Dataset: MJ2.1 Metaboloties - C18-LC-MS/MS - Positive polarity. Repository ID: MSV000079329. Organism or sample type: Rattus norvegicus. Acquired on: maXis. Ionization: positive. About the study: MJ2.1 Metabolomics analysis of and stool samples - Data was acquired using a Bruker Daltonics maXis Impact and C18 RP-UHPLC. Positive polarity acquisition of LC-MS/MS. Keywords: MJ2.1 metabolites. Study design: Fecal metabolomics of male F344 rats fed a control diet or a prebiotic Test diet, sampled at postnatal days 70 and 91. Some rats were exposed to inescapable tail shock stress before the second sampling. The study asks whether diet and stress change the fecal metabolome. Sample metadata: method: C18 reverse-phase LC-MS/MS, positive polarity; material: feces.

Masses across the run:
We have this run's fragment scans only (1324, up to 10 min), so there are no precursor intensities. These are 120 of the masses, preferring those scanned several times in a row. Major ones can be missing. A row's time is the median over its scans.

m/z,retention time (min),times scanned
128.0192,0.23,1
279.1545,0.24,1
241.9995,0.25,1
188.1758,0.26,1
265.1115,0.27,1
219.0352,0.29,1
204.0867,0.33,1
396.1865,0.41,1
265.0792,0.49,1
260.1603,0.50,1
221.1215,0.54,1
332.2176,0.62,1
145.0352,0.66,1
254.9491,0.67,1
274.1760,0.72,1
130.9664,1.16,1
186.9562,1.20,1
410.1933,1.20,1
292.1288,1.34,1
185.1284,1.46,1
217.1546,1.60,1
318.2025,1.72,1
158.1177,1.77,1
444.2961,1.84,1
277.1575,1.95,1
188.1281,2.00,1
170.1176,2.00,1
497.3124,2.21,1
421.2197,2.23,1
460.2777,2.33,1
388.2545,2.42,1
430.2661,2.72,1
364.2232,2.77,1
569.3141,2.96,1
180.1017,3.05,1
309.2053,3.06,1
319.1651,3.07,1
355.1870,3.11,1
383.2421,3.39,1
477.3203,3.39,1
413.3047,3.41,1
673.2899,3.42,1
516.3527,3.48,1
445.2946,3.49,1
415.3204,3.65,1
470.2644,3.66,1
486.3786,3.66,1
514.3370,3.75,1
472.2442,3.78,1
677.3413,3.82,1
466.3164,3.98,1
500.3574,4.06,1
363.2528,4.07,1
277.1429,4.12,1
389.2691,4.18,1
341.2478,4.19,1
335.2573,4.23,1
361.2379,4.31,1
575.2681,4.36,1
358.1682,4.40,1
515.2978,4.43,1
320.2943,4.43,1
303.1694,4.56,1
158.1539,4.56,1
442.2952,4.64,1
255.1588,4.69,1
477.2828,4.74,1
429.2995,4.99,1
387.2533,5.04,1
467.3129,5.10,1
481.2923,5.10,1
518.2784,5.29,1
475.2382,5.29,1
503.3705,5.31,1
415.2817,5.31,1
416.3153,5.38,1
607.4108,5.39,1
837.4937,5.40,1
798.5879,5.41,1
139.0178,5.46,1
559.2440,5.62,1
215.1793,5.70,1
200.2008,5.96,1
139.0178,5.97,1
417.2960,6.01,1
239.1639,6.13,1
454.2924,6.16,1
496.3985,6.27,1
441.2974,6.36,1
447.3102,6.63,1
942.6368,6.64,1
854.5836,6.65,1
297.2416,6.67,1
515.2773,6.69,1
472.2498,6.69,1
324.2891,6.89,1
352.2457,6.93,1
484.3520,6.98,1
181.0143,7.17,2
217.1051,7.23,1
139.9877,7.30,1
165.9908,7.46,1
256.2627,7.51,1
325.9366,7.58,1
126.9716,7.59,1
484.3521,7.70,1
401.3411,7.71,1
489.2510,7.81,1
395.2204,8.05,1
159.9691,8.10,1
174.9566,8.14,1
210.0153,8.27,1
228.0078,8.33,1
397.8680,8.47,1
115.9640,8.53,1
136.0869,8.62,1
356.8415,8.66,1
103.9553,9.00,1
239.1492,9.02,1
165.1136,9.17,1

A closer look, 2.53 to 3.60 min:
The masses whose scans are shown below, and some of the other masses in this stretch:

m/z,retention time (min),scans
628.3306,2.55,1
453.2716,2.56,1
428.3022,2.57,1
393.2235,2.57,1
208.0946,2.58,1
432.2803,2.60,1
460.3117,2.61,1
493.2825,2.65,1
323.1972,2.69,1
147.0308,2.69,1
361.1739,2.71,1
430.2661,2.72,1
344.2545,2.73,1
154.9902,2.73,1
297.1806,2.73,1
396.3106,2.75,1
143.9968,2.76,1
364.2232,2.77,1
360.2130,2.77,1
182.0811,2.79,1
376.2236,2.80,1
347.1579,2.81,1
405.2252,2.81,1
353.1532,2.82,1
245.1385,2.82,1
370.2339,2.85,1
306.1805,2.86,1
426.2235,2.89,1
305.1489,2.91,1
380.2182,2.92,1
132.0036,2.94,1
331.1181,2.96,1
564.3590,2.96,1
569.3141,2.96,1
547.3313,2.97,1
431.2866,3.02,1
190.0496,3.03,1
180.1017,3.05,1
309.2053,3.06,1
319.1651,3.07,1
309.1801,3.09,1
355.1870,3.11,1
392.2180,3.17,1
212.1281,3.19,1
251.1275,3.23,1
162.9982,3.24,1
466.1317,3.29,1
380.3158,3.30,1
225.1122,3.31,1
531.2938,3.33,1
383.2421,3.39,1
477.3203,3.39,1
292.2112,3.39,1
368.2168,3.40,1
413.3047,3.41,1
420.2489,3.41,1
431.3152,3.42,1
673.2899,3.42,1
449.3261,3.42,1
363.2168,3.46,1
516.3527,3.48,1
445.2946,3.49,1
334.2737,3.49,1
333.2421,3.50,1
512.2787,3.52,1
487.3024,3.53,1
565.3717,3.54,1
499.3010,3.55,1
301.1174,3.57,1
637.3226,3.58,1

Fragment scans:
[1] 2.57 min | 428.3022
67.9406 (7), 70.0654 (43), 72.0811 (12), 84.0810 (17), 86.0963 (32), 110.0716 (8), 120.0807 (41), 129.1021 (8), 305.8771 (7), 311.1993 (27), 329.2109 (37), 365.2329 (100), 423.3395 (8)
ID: Ion formula probably C23H42NO6+. (p = 0.64).
Annotated peaks: 311.1993: C21H27O2+ | 329.2109: C21H29O3+ | 365.2329: C21H33O5+

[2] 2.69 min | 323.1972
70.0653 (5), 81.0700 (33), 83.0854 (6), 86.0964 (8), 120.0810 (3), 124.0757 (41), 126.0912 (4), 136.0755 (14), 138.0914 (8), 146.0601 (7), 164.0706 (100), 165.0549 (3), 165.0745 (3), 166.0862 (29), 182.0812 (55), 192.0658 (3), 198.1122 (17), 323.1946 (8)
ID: Small ions: 138.0914 C8H12NO+, 124.0757 C7H10NO+, 86.0964 C5H12N+, 83.0854 C6H11+, 81.0700 C6H9+. Tentative formulas, best first: C17H27N2O4+ 0.40. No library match.

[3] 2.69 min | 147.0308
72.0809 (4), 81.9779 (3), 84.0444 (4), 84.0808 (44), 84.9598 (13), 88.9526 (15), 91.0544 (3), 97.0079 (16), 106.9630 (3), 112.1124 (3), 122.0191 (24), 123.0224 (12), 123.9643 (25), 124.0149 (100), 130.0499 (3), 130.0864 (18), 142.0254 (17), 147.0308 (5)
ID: No formula scored well. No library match.

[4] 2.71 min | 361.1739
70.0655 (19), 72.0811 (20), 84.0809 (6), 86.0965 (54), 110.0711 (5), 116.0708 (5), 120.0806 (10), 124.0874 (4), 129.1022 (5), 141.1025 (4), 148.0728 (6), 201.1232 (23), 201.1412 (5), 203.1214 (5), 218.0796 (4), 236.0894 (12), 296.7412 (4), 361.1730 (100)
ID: Small ions: 141.1025 C7H13N2O+, 120.0806 C8H10N+, 116.0708 C5H10NO2+, 110.0711 C5H8N3+, 86.0965 C5H12N+, 84.0809 C5H10N+, 72.0811 C4H10N+, 70.0655 C4H8N+. No formula scored well. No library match.

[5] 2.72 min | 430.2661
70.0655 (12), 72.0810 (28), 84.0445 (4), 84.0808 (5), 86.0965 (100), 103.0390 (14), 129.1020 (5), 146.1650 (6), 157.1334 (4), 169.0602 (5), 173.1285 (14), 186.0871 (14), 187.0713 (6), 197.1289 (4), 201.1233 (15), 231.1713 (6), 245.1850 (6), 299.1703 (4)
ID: Likely formula C19H35N5O6 ([M+H]+, ion C19H36N5O6+). (p = 0.89).
Annotated peaks: 70.0655: C4H8N+ | 72.0810: C4H10N+ | 84.0445: C4H6NO+ | 84.0808: C5H10N+ | 86.0965: C5H12N+ | 103.0390: C4H7O3+ | 129.1020: C6H13N2O+ | 146.1650: C7H20N3+ | 157.1334: C8H17N2O+ | 169.0602: C7H9N2O3+ | 173.1285: C8H17N2O2+ | 186.0871: C7H12N3O3+ | 187.0713: C7H11N2O4+ | 197.1289: C10H17N2O2+ | 201.1233: C9H17N2O3+ | 231.1713: C11H23N2O3+ | 299.1703: C13H23N4O4+

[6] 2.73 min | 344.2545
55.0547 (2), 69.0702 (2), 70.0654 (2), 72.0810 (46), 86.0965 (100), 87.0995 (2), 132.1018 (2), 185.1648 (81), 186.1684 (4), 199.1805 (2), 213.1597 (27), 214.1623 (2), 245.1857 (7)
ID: Likely formula C17H33N3O4 ([M+H]+, ion C17H34N3O4+). (p = 0.99). Likely class: Polypeptides.
Candidates for C17H33N3O4 [M+H]+, with the chance of each: Val-Ile-Ile, CCC(C)C(NC(=O)C(NC(=O)C(N)C(C)C)C(C)CC)C(=O)O 0.06 | Val-Ile-Leu, CCC(C)C(NC(=O)C(N)C(C)C)C(=O)NC(CC(C)C)C(=O)O 0.04 | Val-Leu-Ile, CCC(C)C(NC(=O)C(CC(C)C)NC(=O)C(N)C(C)C)C(=O)O 0.03 | something else 0.87
Annotated peaks: 72.0810: C4H10N+ | 86.0965: C5H12N+ | 185.1648: C10H21N2O+ | 213.1597: C11H21N2O2+ | 245.1857: C12H25N2O3+ loss of C5H9NO

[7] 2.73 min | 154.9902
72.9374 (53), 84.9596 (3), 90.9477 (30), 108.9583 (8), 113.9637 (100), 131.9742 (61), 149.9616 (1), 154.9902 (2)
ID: Likely inorganic or metal-containing ion. (p = 0.80)

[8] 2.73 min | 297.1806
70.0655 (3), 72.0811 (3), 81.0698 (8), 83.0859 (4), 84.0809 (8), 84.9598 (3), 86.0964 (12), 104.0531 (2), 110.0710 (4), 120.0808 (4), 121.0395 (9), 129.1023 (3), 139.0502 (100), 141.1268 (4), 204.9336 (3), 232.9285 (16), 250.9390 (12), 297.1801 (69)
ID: Ion formula probably C15H25N2O4+. May be an in-source fragment. (p = 0.65).
Annotated peaks: 81.0698: C6H9+ | 84.0809: C5H10N+ | 86.0964: C5H12N+ | 121.0395: C6H5N2O+ | 139.0502: C6H7N2O2+ | 297.1801: C15H25N2O4+ (precursor)

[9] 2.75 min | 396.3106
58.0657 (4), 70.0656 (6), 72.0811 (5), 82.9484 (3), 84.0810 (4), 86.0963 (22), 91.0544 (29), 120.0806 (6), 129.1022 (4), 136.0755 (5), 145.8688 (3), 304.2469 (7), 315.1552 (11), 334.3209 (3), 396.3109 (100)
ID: Ion formula probably C23H42NO4+. This ion alone may not settle the call. (p = 0.69).
Annotated peaks: 58.0657: C3H8N+ | 70.0656: C4H8N+ | 72.0811: C4H10N+ | 84.0810: C5H10N+ | 86.0963: C5H12N+ | 91.0544: C7H7+ | 120.0806: C8H10N+ | 136.0755: C8H10NO+ | 304.2469: C16H34NO4+ loss of C7H8 | 396.3109: C23H42NO4+ (precursor)

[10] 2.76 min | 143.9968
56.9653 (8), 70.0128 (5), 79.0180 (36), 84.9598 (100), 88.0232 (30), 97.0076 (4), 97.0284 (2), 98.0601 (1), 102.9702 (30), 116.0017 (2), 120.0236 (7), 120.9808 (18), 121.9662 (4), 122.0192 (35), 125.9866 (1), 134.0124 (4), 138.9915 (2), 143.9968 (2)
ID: Likely inorganic or metal-containing ion. A better scan would help confirm this. (p = 0.78)

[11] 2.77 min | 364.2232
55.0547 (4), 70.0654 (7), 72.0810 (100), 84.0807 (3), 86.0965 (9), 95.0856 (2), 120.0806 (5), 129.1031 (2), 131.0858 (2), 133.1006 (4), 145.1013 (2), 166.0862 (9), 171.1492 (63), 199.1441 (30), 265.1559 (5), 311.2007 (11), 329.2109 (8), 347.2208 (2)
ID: Likely Val-Val-Phe, CC(C)C(N)C(=O)NC(C(=O)NC(Cc1ccccc1)C(=O)O)C(C)C or a close isomer (C19H29N3O4, [M+H]+). (p = 0.74). Likely class: Polypeptides.
Annotated peaks: 55.0547: C4H7+ | 70.0654: C4H8N+ | 72.0810: C4H10N+ | 86.0965: C5H12N+ | 120.0806: C8H10N+ | 133.1006: C10H13+ | 166.0862: C9H12NO2+ | 171.1492: C9H19N2O+ | 199.1441: C10H19N2O2+ | 265.1559: C14H21N2O3+ loss of C5H9NO | 311.2007: C19H25N3O+•

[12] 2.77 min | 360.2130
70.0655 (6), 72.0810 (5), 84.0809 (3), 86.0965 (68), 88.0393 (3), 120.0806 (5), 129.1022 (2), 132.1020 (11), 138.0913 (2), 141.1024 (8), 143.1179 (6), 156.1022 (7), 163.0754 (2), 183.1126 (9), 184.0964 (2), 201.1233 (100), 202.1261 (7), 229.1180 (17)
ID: Likely formula C16H29N3O6 ([M+H]+, ion C16H30N3O6+). (p = 0.98). Likely class: Polypeptides.
Candidates for C16H29N3O6 [M+H]+, with the chance of each: Asp-Ile-Ile, CCC(C)C(NC(=O)C(NC(=O)C(N)CC(=O)O)C(C)CC)C(=O)O 0.11 | Asp-Leu-Ile, CCC(C)C(NC(=O)C(CC(C)C)NC(=O)C(N)CC(=O)O)C(=O)O 0.08 | Asp-Leu-Leu, CC(C)CC(NC(=O)C(CC(C)C)NC(=O)C(N)CC(=O)O)C(=O)O 0.07 | Asp-Ile-Leu, CCC(C)C(NC(=O)C(N)CC(=O)O)C(=O)NC(CC(C)C)C(=O)O 0.07 | something else 0.67
Annotated peaks: 70.0655: C4H8N+ | 72.0810: C4H10N+ | 86.0965: C5H12N+ | 120.0806: C8H10N+ | 132.1020: C6H14NO2+ | 141.1024: C7H13N2O+ | 143.1179: C7H15N2O+ | 156.1022: C8H14NO2+ | 183.1126: C9H15N2O2+ | 201.1233: C9H17N2O3+ | 229.1180: C10H17N2O4+

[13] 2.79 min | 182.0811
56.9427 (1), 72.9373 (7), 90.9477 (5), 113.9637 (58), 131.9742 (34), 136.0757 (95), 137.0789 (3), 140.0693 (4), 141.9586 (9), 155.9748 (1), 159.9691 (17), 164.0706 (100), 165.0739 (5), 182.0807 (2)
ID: Likely formula C9H11NO3 ([M+H]+, ion C9H12NO3+). (p = 0.90).
Annotated peaks: 136.0757: C8H10NO+ loss of CH2O2 | 164.0706: C9H10NO2+ loss of H2O | 182.0807: C9H12NO3+ (precursor)

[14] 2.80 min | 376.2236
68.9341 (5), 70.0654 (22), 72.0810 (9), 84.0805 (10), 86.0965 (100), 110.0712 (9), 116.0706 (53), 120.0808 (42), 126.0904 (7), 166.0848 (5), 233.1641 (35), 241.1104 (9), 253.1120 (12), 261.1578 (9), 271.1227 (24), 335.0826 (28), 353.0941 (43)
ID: [M+H]+ of C20H29N3O4; a weak lead is Leu-Phe-Pro, CC(C)CC(N)C(=O)NC(Cc1ccccc1)C(=O)N1CCCC1C(=O)O or something close to it. (p = 0.52).
Candidates for C20H29N3O4 [M+H]+, with the chance of each: Leu-Phe-Pro, CC(C)CC(N)C(=O)NC(Cc1ccccc1)C(=O)N1CCCC1C(=O)O 0.25 | Ile-Phe-Pro, CCC(C)C(N)C(=O)NC(Cc1ccccc1)C(=O)N1CCCC1C(=O)O 0.09 | Phe-Leu-Pro, CC(C)CC(NC(=O)C(N)Cc1ccccc1)C(=O)N1CCCC1C(=O)O 0.04 | Phe-Ile-Pro, CCC(C)C(NC(=O)C(N)Cc1ccccc1)C(=O)N1CCCC1C(=O)O 0.04 | something else 0.58
Annotated peaks: 70.0654: C4H8N+ | 72.0810: C4H10N+ | 84.0805: C5H10N+ | 86.0965: C5H12N+ | 110.0712: C5H8N3+ | 116.0706: C5H10NO2+ | 120.0808: C8H10N+ | 126.0904: C7H12NO+ | 233.1641: C14H21N2O+

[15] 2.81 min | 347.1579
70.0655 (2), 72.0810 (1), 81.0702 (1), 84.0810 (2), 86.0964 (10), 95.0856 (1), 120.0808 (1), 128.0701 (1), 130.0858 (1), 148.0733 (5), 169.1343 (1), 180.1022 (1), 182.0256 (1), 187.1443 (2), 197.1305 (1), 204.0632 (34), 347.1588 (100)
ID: Ion formula probably C16H24N2NaO5+. This ion alone may not settle the call. (p = 0.58).
Annotated peaks: 70.0655: C4H8N+ | 84.0810: C5H10N+ | 86.0964: C5H12N+ | 148.0733: C7H11NNaO+ | 187.1443: C9H19N2O2+ | 204.0632: C9H11NNaO3+ | 347.1588: C16H24N2NaO5+ (precursor)

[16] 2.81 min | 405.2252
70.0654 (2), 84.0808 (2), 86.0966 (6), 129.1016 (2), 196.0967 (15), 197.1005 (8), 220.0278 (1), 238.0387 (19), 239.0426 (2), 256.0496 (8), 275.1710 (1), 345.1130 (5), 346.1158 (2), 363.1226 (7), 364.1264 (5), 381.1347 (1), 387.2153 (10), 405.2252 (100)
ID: Ion formula probably C18H33N2O8+. A better scan would help confirm this.

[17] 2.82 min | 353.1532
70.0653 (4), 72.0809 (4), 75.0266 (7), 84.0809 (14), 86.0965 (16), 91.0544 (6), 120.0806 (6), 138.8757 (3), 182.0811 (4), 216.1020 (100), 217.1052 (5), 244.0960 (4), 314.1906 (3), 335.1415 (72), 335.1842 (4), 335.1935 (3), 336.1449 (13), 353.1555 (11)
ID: Tentative formulas, best first: C17H25N2O4S+ 0.54. If right, neutral C17H24N2O4S, [M+H]+. If C17H25N2O4S+: assigned ions: 335.1415 C17H23N2O3S+, 216.1020 C13H14NO2+, 120.0806 C8H10N+, 91.0544 C7H7+, 86.0965 C5H12N+, 84.0809 C5H10N+, 75.0266 C3H7S+, 72.0809 C4H10N+, 70.0653 C4H8N+. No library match.

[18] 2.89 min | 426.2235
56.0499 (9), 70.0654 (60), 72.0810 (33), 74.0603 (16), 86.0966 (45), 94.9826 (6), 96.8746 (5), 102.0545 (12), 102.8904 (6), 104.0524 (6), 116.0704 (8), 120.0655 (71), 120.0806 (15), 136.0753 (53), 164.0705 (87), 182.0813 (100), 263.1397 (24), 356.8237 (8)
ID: Ion formula probably C20H32N3O7+. This ion alone may not settle the call. (p = 0.73).
Annotated peaks: 56.0499: C3H6N+ | 70.0654: C4H8N+ | 72.0810: C4H10N+ | 74.0603: C3H8NO+ | 86.0966: C5H12N+ | 102.0545: C4H8NO2+ | 116.0704: C5H10NO2+ | 120.0655: C4H10NO3+ | 120.0806: C8H10N+ | 136.0753: C8H10NO+ | 164.0705: C9H10NO2+ | 182.0813: C9H12NO3+ | 263.1397: C14H19N2O3+

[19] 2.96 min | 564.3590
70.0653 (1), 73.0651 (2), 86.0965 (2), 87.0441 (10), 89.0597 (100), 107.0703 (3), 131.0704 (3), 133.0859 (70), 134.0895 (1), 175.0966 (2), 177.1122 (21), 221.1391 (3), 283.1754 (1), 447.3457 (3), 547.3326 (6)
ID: Neutral formula C24H50O13 ([M+NH4]+); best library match dodecaethylene glycol, SMILES OCCOCCOCCOCCOCCOCCOCCOCCOCCOCCOCCOCCO. Class: Organic oxygen compounds / Organooxygen compounds.
Annotated peaks: 73.0651: C4H9O+ | 87.0441: C4H7O2+ | 89.0597: C4H9O2+ | 131.0704: C6H11O3+ | 133.0859: C6H13O3+ | 175.0966: C8H15O4+ | 177.1122: C8H17O4+ | 221.1391: C10H21O5+ | 547.3326: C24H51O13+ loss of NH3

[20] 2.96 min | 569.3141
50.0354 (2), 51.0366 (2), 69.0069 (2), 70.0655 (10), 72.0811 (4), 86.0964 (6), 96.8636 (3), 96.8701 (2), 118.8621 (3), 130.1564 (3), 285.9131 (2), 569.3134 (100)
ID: Elutes with scan 19, and the two masses fit one molecule, C24H50O13, as [M+NH4]+ there and [M+Na]+ here. Going by this scan only: Small ions: 86.0964 C5H12N+, 72.0811 C4H10N+, 70.0655 C4H8N+. No formula scored well. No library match.

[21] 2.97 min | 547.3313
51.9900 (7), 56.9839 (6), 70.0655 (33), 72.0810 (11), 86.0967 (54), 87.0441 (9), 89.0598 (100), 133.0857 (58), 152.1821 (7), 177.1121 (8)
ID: Comes out with scan 19, and the two masses fit one molecule, C24H50O13, as [M+NH4]+ there and [M+H]+ here. Going by this scan only: Small ions: 89.0598 C4H9O2+, 87.0441 C4H7O2+, 86.0967 C5H12N+, 72.0810 C4H10N+, 70.0655 C4H8N+. No formula scored well. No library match.

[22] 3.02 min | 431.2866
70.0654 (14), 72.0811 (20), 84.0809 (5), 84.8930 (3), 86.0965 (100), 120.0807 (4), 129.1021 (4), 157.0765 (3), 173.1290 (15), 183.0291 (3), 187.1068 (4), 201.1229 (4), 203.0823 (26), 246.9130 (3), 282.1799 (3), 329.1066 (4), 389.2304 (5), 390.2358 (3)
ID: Likely formula C20H38N4O6 ([M+H]+, ion C20H39N4O6+). (p = 0.86).
Annotated peaks: 70.0654: C4H8N+ | 72.0811: C4H10N+ | 84.0809: C5H10N+ | 86.0965: C5H12N+ | 173.1290: C8H17N2O2+ | 201.1229: C9H17N2O3+ | 203.0823: C11H11N2O2+

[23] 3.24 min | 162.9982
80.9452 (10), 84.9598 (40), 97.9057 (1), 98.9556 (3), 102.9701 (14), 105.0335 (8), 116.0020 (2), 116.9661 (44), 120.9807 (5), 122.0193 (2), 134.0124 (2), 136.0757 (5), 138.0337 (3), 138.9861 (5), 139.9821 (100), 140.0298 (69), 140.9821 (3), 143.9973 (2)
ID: Likely inorganic or metal-containing ion. (p = 0.80)

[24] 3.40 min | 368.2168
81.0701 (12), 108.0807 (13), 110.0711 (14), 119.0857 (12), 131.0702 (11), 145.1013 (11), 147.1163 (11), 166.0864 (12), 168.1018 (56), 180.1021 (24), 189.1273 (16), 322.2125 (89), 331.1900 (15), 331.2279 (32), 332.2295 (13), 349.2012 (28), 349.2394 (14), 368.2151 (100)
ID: Precursor loses CH2O2 to 322.2125. Small ions: 147.1163 C11H15+, 145.1013 C11H13+, 131.0702 C6H11O3+, 119.0857 C9H11+, 110.0711 C5H8N3+, 108.0807 C7H10N+, 81.0701 C6H9+. No formula scored well. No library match.

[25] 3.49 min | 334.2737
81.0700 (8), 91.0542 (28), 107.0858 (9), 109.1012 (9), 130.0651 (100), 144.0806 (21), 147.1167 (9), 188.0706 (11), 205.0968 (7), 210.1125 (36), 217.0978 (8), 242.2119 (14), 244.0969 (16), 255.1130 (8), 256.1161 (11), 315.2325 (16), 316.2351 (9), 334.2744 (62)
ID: Likely formula C21H36NO2 ([M]+, ion C21H36NO2+). (p = 0.87).
Candidates for C21H36NO2 [M]+, with the chance of each: C[N+](C)(CCCCCCCCCCCC(=O)O)Cc1ccccc1 (in silico) 0.20 | something else 0.80
Annotated peaks: 81.0700: C6H9+ | 91.0542: C7H7+ | 107.0858: C8H11+ | 109.1012: C8H13+ | 130.0651: C9H8N+ | 144.0806: C10H10N+ | 147.1167: C11H15+ | 242.2119: C14H28NO2+ loss of C7H8 | 334.2744: C21H36NO2+ (precursor)

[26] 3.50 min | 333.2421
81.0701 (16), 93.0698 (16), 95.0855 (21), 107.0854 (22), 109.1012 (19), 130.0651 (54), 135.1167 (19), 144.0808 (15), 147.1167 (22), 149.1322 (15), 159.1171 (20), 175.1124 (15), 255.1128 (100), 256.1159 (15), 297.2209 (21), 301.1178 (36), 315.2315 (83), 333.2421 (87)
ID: Likely formula C21H32O3 ([M+H]+, ion C21H33O3+). (p = 0.76).
Candidates for C21H32O3 [M+H]+, with the chance of each: Alfaxalone, CC(=O)C1CCC2C3CCC4CC(O)CCC4(C)C3C(=O)CC12C 0.11 | 21-Hydroxypregnenolone, CC12CCC(O)CC1=CCC1C2CCC2(C)C(C(=O)CO)CCC12 0.10 | CC(=O)C1=CC(O)C2C3CCC4CC(O)CCC4(C)C3CCC12C 0.05 | something else 0.74
Annotated peaks: 81.0701: C6H9+ | 93.0698: C7H9+ | 95.0855: C7H11+ | 107.0854: C8H11+ | 109.1012: C8H13+ | 135.1167: C10H15+ | 147.1167: C11H15+ | 149.1322: C11H17+ | 159.1171: C12H15+ | 175.1124: C12H15O+ | 297.2209: C21H29O+ loss of 2 H2O | 315.2315: C21H31O2+ loss of H2O | 333.2421: C21H33O3+ (precursor)

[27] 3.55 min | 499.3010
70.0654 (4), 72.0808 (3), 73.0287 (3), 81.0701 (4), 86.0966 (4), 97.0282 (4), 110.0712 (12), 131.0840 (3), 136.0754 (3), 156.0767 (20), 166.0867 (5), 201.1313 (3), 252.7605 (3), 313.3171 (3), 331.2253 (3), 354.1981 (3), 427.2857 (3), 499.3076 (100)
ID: Small ions: 156.0767 C6H10N3O2+, 110.0712 C5H8N3+, 86.0966 C5H12N+, 81.0701 C6H9+, 73.0287 C3H5O2+, 72.0808 C4H10N+, 70.0654 C4H8N+. No formula scored well. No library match.

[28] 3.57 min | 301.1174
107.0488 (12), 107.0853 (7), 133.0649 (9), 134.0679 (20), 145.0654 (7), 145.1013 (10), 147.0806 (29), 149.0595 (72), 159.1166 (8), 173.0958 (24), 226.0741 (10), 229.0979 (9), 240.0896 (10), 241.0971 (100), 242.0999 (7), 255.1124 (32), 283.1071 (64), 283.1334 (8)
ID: Ion formula probably C16H17N2O4+. (p = 0.76).
Annotated peaks: 107.0488: C7H7O+ | 107.0853: C8H11+ | 133.0649: C9H9O+ | 145.0654: C10H9O+ | 145.1013: C11H13+ | 147.0806: C10H11O+ | 149.0595: C9H9O2+ | 159.1166: C12H15+ | 173.0958: C12H13O+ | 229.0979: C13H13N2O2+ loss of C3H4O2 | 241.0971: C14H13N2O2+ loss of C2H4O2 | 255.1124: C15H15N2O2+ loss of CH2O2 | 283.1071: C16H15N2O3+ loss of H2O

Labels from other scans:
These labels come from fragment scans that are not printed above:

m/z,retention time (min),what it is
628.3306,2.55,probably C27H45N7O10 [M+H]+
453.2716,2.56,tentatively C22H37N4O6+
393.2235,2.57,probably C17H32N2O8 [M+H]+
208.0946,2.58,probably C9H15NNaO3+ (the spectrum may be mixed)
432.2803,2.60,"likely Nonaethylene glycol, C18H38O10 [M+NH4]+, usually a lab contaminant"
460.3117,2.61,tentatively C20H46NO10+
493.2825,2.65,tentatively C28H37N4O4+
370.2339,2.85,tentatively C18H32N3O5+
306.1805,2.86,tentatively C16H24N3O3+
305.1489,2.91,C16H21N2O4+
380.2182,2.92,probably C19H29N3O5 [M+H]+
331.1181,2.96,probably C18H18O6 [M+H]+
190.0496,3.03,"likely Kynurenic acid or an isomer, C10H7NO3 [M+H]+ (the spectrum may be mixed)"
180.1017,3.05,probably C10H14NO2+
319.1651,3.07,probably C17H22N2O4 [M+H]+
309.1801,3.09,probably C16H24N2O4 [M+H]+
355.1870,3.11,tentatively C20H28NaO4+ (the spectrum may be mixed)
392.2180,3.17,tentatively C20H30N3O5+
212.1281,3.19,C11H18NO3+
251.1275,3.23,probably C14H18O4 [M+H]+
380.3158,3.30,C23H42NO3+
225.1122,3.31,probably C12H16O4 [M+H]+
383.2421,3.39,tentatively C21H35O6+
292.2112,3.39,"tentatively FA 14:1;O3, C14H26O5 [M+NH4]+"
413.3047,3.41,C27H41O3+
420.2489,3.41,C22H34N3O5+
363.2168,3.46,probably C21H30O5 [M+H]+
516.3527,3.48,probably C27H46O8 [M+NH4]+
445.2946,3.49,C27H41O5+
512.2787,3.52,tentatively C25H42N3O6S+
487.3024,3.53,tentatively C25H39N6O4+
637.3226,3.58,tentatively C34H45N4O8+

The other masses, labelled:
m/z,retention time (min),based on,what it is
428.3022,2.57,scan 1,tentatively C23H42NO6+
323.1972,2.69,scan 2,not assigned
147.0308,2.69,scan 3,not assigned
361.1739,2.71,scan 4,not assigned
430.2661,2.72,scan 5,probably C19H35N5O6 [M+H]+
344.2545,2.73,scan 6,probably C17H33N3O4 [M+H]+
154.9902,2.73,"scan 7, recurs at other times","probably an inorganic or metal-containing ion (perhaps background, or a peak's tail)"
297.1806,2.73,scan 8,tentatively C15H25N2O4+
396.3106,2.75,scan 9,tentatively C23H42NO4+
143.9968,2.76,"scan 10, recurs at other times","probably an inorganic or metal-containing ion (perhaps background, or a peak's tail)"
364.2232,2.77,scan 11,"likely Val-Val-Phe or an isomer, C19H29N3O4 [M+H]+"
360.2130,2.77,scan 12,probably C16H29N3O6 [M+H]+
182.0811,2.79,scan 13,probably C9H11NO3 [M+H]+
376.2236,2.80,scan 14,"tentatively Leu-Phe-Pro or an isomer, C20H29N3O4 [M+H]+"
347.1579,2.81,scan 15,tentatively C16H24N2NaO5+
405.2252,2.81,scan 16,tentatively C18H33N2O8+
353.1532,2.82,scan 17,not assigned
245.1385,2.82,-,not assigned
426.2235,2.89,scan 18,tentatively C20H32N3O7+
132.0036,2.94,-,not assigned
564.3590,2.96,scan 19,"putatively dodecaethylene glycol, C24H50O13 [M+NH4]+, usually a lab contaminant"
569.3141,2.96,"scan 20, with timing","probably [M+Na]+ of the molecule that gives 564.3590 (putatively dodecaethylene glycol), usually a lab contaminant"
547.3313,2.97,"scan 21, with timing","probably [M+H]+ of the molecule that gives 564.3590 (putatively dodecaethylene glycol), usually a lab contaminant"
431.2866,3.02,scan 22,probably C20H38N4O6 [M+H]+
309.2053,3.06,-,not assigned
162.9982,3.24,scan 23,probably an inorganic or metal-containing ion
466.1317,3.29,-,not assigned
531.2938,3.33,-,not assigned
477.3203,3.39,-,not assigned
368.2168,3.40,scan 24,not assigned
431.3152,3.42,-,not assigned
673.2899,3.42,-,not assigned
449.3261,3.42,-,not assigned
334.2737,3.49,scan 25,probably C21H36NO2 [M]+
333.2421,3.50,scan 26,probably C21H32O3 [M+H]+
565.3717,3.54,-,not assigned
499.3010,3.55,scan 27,not assigned
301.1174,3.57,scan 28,tentatively C16H17N2O4+

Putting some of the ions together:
- At 2.96 min, 3 masses probably come from one molecule, putatively dodecaethylene glycol (C24H50O13), usually a lab contaminant: 564.3590 [M+NH4]+, 547.3313 [M+H]+ and 569.3141 [M+Na]+.